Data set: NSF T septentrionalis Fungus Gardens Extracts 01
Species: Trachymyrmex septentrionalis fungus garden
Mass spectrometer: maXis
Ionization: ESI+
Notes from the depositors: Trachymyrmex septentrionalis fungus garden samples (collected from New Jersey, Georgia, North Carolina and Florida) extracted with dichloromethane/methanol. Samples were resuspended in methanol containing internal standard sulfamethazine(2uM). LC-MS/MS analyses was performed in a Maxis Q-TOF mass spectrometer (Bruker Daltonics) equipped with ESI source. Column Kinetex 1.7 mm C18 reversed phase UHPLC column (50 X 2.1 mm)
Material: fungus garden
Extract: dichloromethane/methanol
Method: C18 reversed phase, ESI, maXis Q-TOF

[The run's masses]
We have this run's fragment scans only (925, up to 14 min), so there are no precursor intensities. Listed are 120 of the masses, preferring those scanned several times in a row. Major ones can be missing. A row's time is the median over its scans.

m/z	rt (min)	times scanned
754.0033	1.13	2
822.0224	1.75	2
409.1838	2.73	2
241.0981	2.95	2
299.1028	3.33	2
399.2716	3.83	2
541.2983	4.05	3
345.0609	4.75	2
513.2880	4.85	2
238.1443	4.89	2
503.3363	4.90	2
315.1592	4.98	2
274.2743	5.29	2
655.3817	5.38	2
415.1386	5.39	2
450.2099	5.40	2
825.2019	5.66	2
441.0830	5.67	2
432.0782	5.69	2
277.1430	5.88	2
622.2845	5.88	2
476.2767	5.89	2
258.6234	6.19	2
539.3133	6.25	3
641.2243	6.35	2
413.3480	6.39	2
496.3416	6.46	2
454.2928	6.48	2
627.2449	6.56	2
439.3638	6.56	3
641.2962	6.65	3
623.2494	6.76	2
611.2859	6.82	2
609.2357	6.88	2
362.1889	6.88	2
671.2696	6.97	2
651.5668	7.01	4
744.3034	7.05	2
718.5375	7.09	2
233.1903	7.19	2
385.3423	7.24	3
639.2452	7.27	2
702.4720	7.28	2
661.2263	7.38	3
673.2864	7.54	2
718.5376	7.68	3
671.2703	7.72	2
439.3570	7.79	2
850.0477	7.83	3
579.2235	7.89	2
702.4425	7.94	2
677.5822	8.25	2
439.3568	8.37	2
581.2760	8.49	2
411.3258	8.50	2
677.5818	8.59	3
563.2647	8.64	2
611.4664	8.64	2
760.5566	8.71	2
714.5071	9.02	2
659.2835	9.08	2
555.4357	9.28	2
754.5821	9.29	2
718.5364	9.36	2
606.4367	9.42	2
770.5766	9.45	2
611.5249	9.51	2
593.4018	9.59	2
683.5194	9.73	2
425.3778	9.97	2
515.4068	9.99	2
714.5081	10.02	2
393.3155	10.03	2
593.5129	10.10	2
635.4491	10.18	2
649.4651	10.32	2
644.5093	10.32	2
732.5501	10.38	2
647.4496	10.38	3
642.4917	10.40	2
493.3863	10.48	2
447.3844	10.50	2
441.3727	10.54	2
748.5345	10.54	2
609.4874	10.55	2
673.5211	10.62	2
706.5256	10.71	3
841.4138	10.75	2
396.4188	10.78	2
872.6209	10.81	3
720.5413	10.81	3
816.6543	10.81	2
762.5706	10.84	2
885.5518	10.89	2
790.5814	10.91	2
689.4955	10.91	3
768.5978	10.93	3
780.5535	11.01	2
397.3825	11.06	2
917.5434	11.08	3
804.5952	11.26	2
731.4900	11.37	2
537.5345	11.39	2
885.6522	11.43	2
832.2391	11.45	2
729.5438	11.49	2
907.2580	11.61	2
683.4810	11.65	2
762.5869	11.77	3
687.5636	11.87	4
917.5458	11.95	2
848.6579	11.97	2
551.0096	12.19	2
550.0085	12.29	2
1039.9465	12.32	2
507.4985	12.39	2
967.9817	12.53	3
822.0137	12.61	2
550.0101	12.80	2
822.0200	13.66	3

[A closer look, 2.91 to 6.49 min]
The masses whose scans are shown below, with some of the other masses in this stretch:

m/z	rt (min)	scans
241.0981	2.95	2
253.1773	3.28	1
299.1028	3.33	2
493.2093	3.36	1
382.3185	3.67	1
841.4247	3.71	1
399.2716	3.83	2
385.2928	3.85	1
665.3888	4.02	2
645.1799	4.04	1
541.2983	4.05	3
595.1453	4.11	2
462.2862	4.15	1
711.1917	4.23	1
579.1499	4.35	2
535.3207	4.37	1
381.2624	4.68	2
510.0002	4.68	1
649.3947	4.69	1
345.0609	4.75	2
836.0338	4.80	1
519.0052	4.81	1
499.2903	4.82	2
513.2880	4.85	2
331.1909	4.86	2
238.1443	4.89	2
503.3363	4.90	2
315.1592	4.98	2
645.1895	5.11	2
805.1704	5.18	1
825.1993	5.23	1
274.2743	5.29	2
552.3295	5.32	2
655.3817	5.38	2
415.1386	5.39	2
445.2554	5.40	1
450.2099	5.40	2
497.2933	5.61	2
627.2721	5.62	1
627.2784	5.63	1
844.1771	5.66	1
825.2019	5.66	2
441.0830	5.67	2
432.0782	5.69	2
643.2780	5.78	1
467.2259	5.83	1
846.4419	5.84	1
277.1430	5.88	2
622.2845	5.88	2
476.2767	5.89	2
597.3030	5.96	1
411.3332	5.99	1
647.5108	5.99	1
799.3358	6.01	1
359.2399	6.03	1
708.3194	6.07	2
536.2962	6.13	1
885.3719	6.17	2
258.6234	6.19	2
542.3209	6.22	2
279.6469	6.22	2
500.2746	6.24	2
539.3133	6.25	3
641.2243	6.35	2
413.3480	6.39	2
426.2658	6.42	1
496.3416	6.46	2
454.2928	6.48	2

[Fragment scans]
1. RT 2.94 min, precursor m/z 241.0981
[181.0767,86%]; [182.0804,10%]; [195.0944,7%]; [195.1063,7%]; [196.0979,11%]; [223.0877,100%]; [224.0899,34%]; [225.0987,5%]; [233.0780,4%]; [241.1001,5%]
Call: Tentative composition C14H13N2O2+. A better scan would help confirm this.

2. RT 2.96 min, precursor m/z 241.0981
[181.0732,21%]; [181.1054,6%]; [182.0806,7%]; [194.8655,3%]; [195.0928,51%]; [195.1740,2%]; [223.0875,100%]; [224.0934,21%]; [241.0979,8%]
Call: Tentatively O=C(O)CCc1nccc2c1[nH]c1ccccc12 (C14H12N2O2, [M+H]+). Class: Harmala alkaloids.
Chance of each structure for C14H12N2O2 [M+H]+:
- O=C(O)CCc1nccc2c1[nH]c1ccccc12 0.51
- 1-[3-(hydroxymethyl)-9H-pyrido[3,4-b]indol-1-yl]ethanone, CC(=O)c1nc(CO)cc2c1[nH]c1ccccc12 0.08
- 3-(5H-pyrido[4,3-b]indol-6-yl)propanoic acid, O=C(O)CCc1cccc2c1[nH]c1ccncc12 0.03
- not listed 0.38
Peak formulas, by exact mass:
- 223.0875 C14H11N2O+ (loss of H2O)
- 241.0979 precursor

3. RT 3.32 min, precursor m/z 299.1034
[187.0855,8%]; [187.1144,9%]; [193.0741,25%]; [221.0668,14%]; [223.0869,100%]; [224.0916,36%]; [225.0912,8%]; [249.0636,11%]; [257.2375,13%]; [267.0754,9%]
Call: Tentative composition C16H15N2O4+. A better scan would help confirm this.
Peak formulas, by exact mass:
- 187.0855 C11H11N2O+ (loss of C5H4O3)
- 193.0741 C10H11NO3+•
- 223.0869 C14H11N2O+ (loss of C2H4O3)
- 267.0754 C15H11N2O3+ (loss of CH4O)

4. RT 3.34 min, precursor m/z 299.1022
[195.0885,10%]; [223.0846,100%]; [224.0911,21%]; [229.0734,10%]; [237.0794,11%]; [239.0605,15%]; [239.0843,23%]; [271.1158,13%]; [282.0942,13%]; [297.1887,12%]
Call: Tentative composition C16H15N2O4+.

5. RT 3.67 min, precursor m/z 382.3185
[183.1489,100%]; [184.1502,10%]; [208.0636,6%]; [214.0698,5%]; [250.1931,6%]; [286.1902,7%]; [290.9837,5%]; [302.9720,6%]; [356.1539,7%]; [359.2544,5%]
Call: Tentative composition C20H40N5O2+. Another ion of the same compound would help confirm this.
Peak formulas, by exact mass:
- 183.1489 C10H19N2O+ (loss of C10H21N3O)

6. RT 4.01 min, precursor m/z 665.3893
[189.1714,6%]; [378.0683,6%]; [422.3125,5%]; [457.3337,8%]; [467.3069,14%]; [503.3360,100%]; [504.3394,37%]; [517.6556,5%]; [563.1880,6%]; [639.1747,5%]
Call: Tentative composition C36H57O11+. A better scan would help confirm this.
Chance of each structure for C36H56O11 [M+H]+:
- CC1CCC2(C(=O)OC3OC(CO)C(O)C(O)C3O)CCC3(C)C(=CCC4C5(C)CC(O)C(O)C(C)(C=O)C5CCC43C)C2C1(C)O 0.12
- not listed 0.88
Peak formulas, by exact mass:
- 503.3360 C30H47O6+ (loss of C6H10O5)

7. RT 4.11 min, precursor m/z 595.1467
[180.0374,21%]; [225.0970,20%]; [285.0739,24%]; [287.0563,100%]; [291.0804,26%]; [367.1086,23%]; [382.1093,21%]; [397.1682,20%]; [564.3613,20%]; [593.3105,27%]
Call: Ion formula C30H27O13+; adduct and structure open. A better scan would help confirm this.

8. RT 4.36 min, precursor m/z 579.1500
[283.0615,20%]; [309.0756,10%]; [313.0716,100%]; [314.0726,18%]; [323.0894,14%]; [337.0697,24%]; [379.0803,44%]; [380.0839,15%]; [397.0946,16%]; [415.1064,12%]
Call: Ion C30H27O12+, likely [M+H]+ of C30H26O12; structure open.
Peak formulas, by exact mass:
- 309.0756 C18H13O5+
- 313.0716 C17H13O6+
- 337.0697 C19H13O6+
- 379.0803 C21H15O7+

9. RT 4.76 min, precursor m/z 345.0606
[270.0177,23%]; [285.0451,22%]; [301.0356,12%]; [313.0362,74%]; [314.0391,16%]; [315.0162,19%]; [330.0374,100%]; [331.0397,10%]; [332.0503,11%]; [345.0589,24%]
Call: Tentative composition C17H13O8+.

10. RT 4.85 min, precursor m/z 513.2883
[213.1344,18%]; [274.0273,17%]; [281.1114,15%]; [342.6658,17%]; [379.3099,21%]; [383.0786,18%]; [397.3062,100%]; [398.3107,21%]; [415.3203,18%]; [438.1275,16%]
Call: Tentative composition C27H45O7S+. A better scan would help confirm this. Some main peaks are unassigned, so the spectrum may be mixed.

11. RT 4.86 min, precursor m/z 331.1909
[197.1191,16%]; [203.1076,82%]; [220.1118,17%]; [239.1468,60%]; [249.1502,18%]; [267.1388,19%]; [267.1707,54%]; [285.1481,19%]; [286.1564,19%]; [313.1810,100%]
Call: Tentative composition C20H27O4+.

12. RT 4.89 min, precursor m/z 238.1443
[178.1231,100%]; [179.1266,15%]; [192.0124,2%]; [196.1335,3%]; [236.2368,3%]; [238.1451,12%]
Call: Ion C13H20NO3+, likely [M+H]+ of C13H19NO3; structure open.
Peak formulas, by exact mass:
- 178.1231 C11H16NO+ (loss of C2H4O2)
- 238.1451 precursor

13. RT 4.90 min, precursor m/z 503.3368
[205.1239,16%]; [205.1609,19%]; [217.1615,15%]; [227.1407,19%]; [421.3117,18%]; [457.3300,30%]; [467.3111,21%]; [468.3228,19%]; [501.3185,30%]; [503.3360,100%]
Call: Ion formula C30H47O6+; adduct and structure open.

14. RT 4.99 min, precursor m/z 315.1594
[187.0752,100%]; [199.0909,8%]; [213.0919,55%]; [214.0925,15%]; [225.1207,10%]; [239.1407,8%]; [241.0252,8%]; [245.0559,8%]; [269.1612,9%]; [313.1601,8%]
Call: Tentative composition C19H23O4+.
Peak formulas, by exact mass:
- 187.0752 C12H11O2+ (loss of C7H12O2)

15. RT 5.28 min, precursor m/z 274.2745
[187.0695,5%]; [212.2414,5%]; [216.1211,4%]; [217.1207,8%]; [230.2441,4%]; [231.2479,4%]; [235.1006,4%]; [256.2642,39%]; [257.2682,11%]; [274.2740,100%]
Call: Ion formula C16H36NO2+; adduct and structure open. A better scan would help confirm this.
Chance of each structure:
- Palmitic acid, CCCCCCCCCCCCCCCC(=O)O as [M+NH4]+ 0.06
- Lauryldiethanolamine, CCCCCCCCCCCCN(CCO)CCO as [M+H]+ 0.06
- not listed 0.88
Peak formulas, by exact mass:
- 256.2642 C16H34NO+ (loss of H2O)
- 274.2740 precursor

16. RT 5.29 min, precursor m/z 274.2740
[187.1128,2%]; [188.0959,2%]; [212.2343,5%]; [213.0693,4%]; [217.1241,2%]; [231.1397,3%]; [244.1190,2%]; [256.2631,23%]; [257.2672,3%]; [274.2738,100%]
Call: Ion formula C16H36NO2+; adduct and structure open.
Peak formulas, by exact mass:
- 256.2631 C16H34NO+ (loss of H2O)
- 274.2738 precursor

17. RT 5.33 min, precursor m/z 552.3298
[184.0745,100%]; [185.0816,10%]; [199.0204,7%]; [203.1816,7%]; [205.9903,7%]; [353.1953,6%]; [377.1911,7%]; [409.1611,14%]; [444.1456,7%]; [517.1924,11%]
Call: Tentative composition C26H51NO9P+. A better scan would help confirm this.

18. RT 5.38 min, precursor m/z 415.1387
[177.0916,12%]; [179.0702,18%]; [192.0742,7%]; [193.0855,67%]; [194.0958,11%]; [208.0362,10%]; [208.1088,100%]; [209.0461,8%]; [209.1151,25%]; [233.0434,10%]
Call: Tentative composition C22H23O8+.
Peak formulas, by exact mass:
- 177.0916 C11H13O2+
- 179.0702 C10H11O3+
- 193.0855 C11H13O3+
- 208.1088 C12H16O3+•
- 233.0434 C12H9O5+ (loss of C10H14O3)

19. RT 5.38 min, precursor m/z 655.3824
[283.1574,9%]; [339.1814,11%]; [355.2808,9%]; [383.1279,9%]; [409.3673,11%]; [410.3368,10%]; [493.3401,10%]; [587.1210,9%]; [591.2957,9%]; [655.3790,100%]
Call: Tentative composition C36H56NaO9+. A better scan would help confirm this.

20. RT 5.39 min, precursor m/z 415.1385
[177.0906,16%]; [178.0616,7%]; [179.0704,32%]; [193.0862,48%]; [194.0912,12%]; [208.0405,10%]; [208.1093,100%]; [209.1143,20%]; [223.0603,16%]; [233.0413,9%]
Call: Ion formula C22H23O8+; adduct and structure open.
Peak formulas, by exact mass:
- 177.0906 C11H13O2+
- 179.0704 C10H11O3+
- 193.0862 C11H13O3+
- 208.1093 C12H16O3+•
- 223.0603 C11H11O5+ (loss of C11H12O3)

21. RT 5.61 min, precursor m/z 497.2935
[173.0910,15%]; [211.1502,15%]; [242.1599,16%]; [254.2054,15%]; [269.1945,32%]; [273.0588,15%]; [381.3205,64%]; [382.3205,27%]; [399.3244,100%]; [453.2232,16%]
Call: Ion formula C27H45O6S+; adduct and structure open. A better scan would help confirm this.

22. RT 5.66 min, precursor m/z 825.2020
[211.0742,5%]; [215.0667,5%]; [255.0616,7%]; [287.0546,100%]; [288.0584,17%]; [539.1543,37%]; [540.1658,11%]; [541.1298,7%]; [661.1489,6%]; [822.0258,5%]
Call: Ion C43H37O17+, likely [M+H]+ of C43H36O17; structure open.
Chance of each structure for C43H36O17 [M+H]+:
- CC(=O)OC1C(COC(=O)C=Cc2ccc(O)cc2)OC(Oc2c(-c3ccc(O)cc3)oc3cc(O)cc(O)c3c2=O)C(OC(=O)C=Cc2ccc(O)cc2)C1OC(C)=O 0.38
- CC(=O)OCC1OC(Oc2c(-c3ccc(O)cc3)oc3cc(O)cc(O)c3c2=O)C(OC(=O)C=Cc2ccc(O)cc2)C(OC(C)=O)C1OC(=O)C=Cc1ccc(O)cc1 0.21
- CC(=O)OC1C(Oc2c(-c3ccc(O)cc3)oc3cc(O)cc(O)c3c2=O)OC(COC(=O)C=Cc2ccc(O)cc2)C(OC(=O)C=Cc2ccc(O)cc2)C1OC(C)=O 0.08
- CC(=O)OC1C(Oc2cc(O)c3c(=O)c(O)c(-c4ccc(O)cc4)oc3c2)OC(COC(=O)C=Cc2ccc(O)cc2)C(OC(=O)C=Cc2ccc(O)cc2)C1OC(C)=O 0.06
- not listed 0.27
Peak formulas, by exact mass:
- 211.0742 C14H11O2+
- 287.0546 C15H11O6+
- 539.1543 C28H27O11+
- 541.1298 C34H21O7+
- 661.1489 C41H25O9+

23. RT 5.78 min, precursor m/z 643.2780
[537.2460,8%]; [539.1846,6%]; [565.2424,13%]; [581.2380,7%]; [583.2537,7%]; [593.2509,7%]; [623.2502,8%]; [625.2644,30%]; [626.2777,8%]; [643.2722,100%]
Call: Tentative composition C35H39N4O8+. A better scan would help confirm this.
Peak formulas, by exact mass:
- 539.1846 C34H25N3O4+•
- 565.2424 C33H33N4O5+ (loss of C2H6O3)
- 581.2380 C33H33N4O6+ (loss of C2H6O2)
- 583.2537 C33H35N4O6+ (loss of C2H4O2)
- 625.2644 C35H37N4O7+ (loss of H2O)
- 643.2722 precursor

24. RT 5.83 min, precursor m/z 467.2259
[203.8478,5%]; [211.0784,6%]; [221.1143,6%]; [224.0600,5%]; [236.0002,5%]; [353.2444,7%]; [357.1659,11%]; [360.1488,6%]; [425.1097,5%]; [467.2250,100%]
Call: Tentative composition C22H36NaO9+. Another ion of the same compound would help confirm this.

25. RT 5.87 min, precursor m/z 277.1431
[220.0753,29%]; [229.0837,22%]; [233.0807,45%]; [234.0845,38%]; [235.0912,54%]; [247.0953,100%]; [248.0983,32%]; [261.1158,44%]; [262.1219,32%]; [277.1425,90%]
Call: Tentative composition C16H21O4+. Some main peaks are unassigned, so the spectrum may be mixed.

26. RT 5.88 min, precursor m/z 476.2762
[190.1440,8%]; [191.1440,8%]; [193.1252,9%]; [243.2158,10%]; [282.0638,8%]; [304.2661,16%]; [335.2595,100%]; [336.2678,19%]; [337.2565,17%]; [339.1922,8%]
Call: LPE 18:3, C23H42NO7P, [M+H]+; lysophosphatidylethanolamine by its class-specific fragments.
Peak formulas, by exact mass:
- 190.1440 C9H20NO3+
- 339.1922 C15H32O6P+ (loss of C8H11NO)

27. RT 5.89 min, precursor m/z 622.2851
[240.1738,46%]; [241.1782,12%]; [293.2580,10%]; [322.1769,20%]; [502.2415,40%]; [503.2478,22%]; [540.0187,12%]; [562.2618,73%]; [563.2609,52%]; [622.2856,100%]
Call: Tentative composition C29H45NNaO12+. A better scan would help confirm this.
Peak formulas, by exact mass:
- 240.1738 C17H22N+
- 322.1769 C19H25NNaO2+
- 562.2618 C27H41NNaO10+ (loss of C2H4O2)
- 622.2856 precursor

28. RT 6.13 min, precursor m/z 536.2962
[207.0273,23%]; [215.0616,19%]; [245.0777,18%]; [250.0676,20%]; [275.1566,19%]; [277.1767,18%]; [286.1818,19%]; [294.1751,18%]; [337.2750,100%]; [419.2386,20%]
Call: Tentative composition C25H47NO9P+. A better scan would help confirm this.

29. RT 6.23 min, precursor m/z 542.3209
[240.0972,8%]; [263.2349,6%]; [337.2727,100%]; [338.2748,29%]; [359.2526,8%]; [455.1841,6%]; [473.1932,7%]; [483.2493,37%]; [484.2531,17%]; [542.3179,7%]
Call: Ion C26H50NNaO7P+, likely [M+Na]+ of C26H50NO7P; structure open.
Peak formulas, by exact mass:
- 263.2349 C16H32NaO+
- 337.2727 C21H37O3+
- 483.2493 C23H41NaO7P+ (loss of C3H9N)
- 542.3179 precursor

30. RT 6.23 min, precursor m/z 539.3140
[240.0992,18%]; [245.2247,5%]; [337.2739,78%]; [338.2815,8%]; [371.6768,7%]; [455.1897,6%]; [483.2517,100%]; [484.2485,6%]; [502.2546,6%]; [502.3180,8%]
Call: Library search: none. Candidate ion formulas, none certain: C28H47N2O6S+, score 0.22. Mass differences fit C4H8 to 483.2517.

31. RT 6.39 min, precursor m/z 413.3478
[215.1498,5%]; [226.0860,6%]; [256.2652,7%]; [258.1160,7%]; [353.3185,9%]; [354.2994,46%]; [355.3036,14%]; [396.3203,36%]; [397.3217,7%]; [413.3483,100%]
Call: Ion C22H45N4O3+, likely [M+H]+ of C22H44N4O3; structure open.
Chance of each structure for C22H44N4O3 [M+H]+:
- N=C(N)NCCCCNC(=O)CCCCCCCCCCCCCCCC(=O)O (in silico) 0.07
- C16:0 N-Acyl Arginine, CCCCCCCCCCCCCCCC(=O)NC(CCCN=C(N)N)C(=O)O 0.05
- CCCCCCCCCCCCCC(=O)NC(CCCN=C(N)N)C(=O)OCC 0.03
- not listed 0.85
Peak formulas, by exact mass:
- 215.1498 C9H19N4O2+ (loss of C13H26O)
- 354.2994 C21H40NO3+ (loss of CH5N3)
- 396.3203 C22H42N3O3+ (loss of NH3)
- 413.3483 precursor

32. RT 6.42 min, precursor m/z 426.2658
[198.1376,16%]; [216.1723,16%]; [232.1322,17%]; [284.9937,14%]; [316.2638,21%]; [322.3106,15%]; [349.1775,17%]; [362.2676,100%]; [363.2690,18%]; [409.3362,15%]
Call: Tentative composition C23H40NO4S+.
Peak formulas, by exact mass:
- 232.1322 C14H18NO2+
- 316.2638 C21H34NO+ (loss of C2H6O3S)
- 322.3106 C21H40NO+ (loss of C2O3S)
- 362.2676 C22H36NO3+ (loss of CH4OS)

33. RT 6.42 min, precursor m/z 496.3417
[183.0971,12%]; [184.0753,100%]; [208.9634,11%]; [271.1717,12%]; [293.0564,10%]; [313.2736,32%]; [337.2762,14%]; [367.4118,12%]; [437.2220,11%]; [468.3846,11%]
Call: Ion formula C24H51NO7P+; adduct and structure open. A better scan would help confirm this.
Peak formulas, by exact mass:
- 184.0753 C12H10NO+
- 313.2736 C19H37O3+ (loss of C5H14NO4P)

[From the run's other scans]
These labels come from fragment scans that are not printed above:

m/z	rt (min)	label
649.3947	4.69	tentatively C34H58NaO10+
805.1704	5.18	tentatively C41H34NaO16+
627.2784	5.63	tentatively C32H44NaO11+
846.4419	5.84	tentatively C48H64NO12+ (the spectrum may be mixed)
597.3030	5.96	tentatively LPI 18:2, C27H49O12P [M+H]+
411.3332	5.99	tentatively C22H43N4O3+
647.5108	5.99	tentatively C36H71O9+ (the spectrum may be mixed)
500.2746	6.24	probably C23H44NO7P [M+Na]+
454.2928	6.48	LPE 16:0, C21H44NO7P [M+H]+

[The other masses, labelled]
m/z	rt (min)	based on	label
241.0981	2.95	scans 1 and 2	tentatively O=C(O)CCc1nccc2c1[nH]c1ccccc12, C14H12N2O2 [M+H]+
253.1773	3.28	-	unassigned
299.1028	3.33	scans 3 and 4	tentatively C16H15N2O4+
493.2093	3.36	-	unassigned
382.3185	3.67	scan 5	tentatively C20H40N5O2+
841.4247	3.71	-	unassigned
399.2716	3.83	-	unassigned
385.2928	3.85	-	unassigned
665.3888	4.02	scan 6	tentatively C36H57O11+
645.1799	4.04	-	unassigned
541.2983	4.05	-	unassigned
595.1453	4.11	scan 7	probably C30H27O13+
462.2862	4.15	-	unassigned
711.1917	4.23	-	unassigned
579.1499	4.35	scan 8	probably C30H26O12 [M+H]+
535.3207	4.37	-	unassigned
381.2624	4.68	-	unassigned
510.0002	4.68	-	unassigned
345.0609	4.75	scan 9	tentatively C17H13O8+
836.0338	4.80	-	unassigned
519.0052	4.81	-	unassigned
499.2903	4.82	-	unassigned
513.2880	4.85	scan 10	tentatively C27H45O7S+ (the spectrum may be mixed)
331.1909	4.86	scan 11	tentatively C20H27O4+
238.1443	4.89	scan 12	probably C13H19NO3 [M+H]+
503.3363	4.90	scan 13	probably C30H47O6+
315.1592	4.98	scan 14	tentatively C19H23O4+
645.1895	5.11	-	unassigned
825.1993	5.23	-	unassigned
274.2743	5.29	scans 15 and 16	probably C16H36NO2+
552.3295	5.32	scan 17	tentatively C26H51NO9P+
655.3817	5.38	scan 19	tentatively C36H56NaO9+
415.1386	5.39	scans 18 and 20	tentatively C22H23O8+
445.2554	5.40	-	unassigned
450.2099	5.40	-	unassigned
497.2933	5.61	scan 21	probably C27H45O6S+
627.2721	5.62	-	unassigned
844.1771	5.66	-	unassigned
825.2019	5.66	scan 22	probably C43H36O17 [M+H]+
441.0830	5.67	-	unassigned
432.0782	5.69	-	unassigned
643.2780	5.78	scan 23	tentatively C35H39N4O8+
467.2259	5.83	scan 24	tentatively C22H36NaO9+
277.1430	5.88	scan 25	tentatively C16H21O4+ (the spectrum may be mixed)
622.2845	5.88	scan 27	tentatively C29H45NNaO12+
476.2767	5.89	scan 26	LPE 18:3, C23H42NO7P [M+H]+
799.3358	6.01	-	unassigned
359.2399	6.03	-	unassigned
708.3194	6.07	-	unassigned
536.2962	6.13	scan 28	tentatively C25H47NO9P+
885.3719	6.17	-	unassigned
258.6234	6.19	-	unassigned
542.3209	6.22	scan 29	probably C26H50NO7P [M+Na]+
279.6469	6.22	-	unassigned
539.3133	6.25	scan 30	unassigned
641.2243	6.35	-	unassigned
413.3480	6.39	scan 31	probably C22H44N4O3 [M+H]+
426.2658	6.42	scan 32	tentatively C23H40NO4S+
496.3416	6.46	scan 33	probably C24H51NO7P+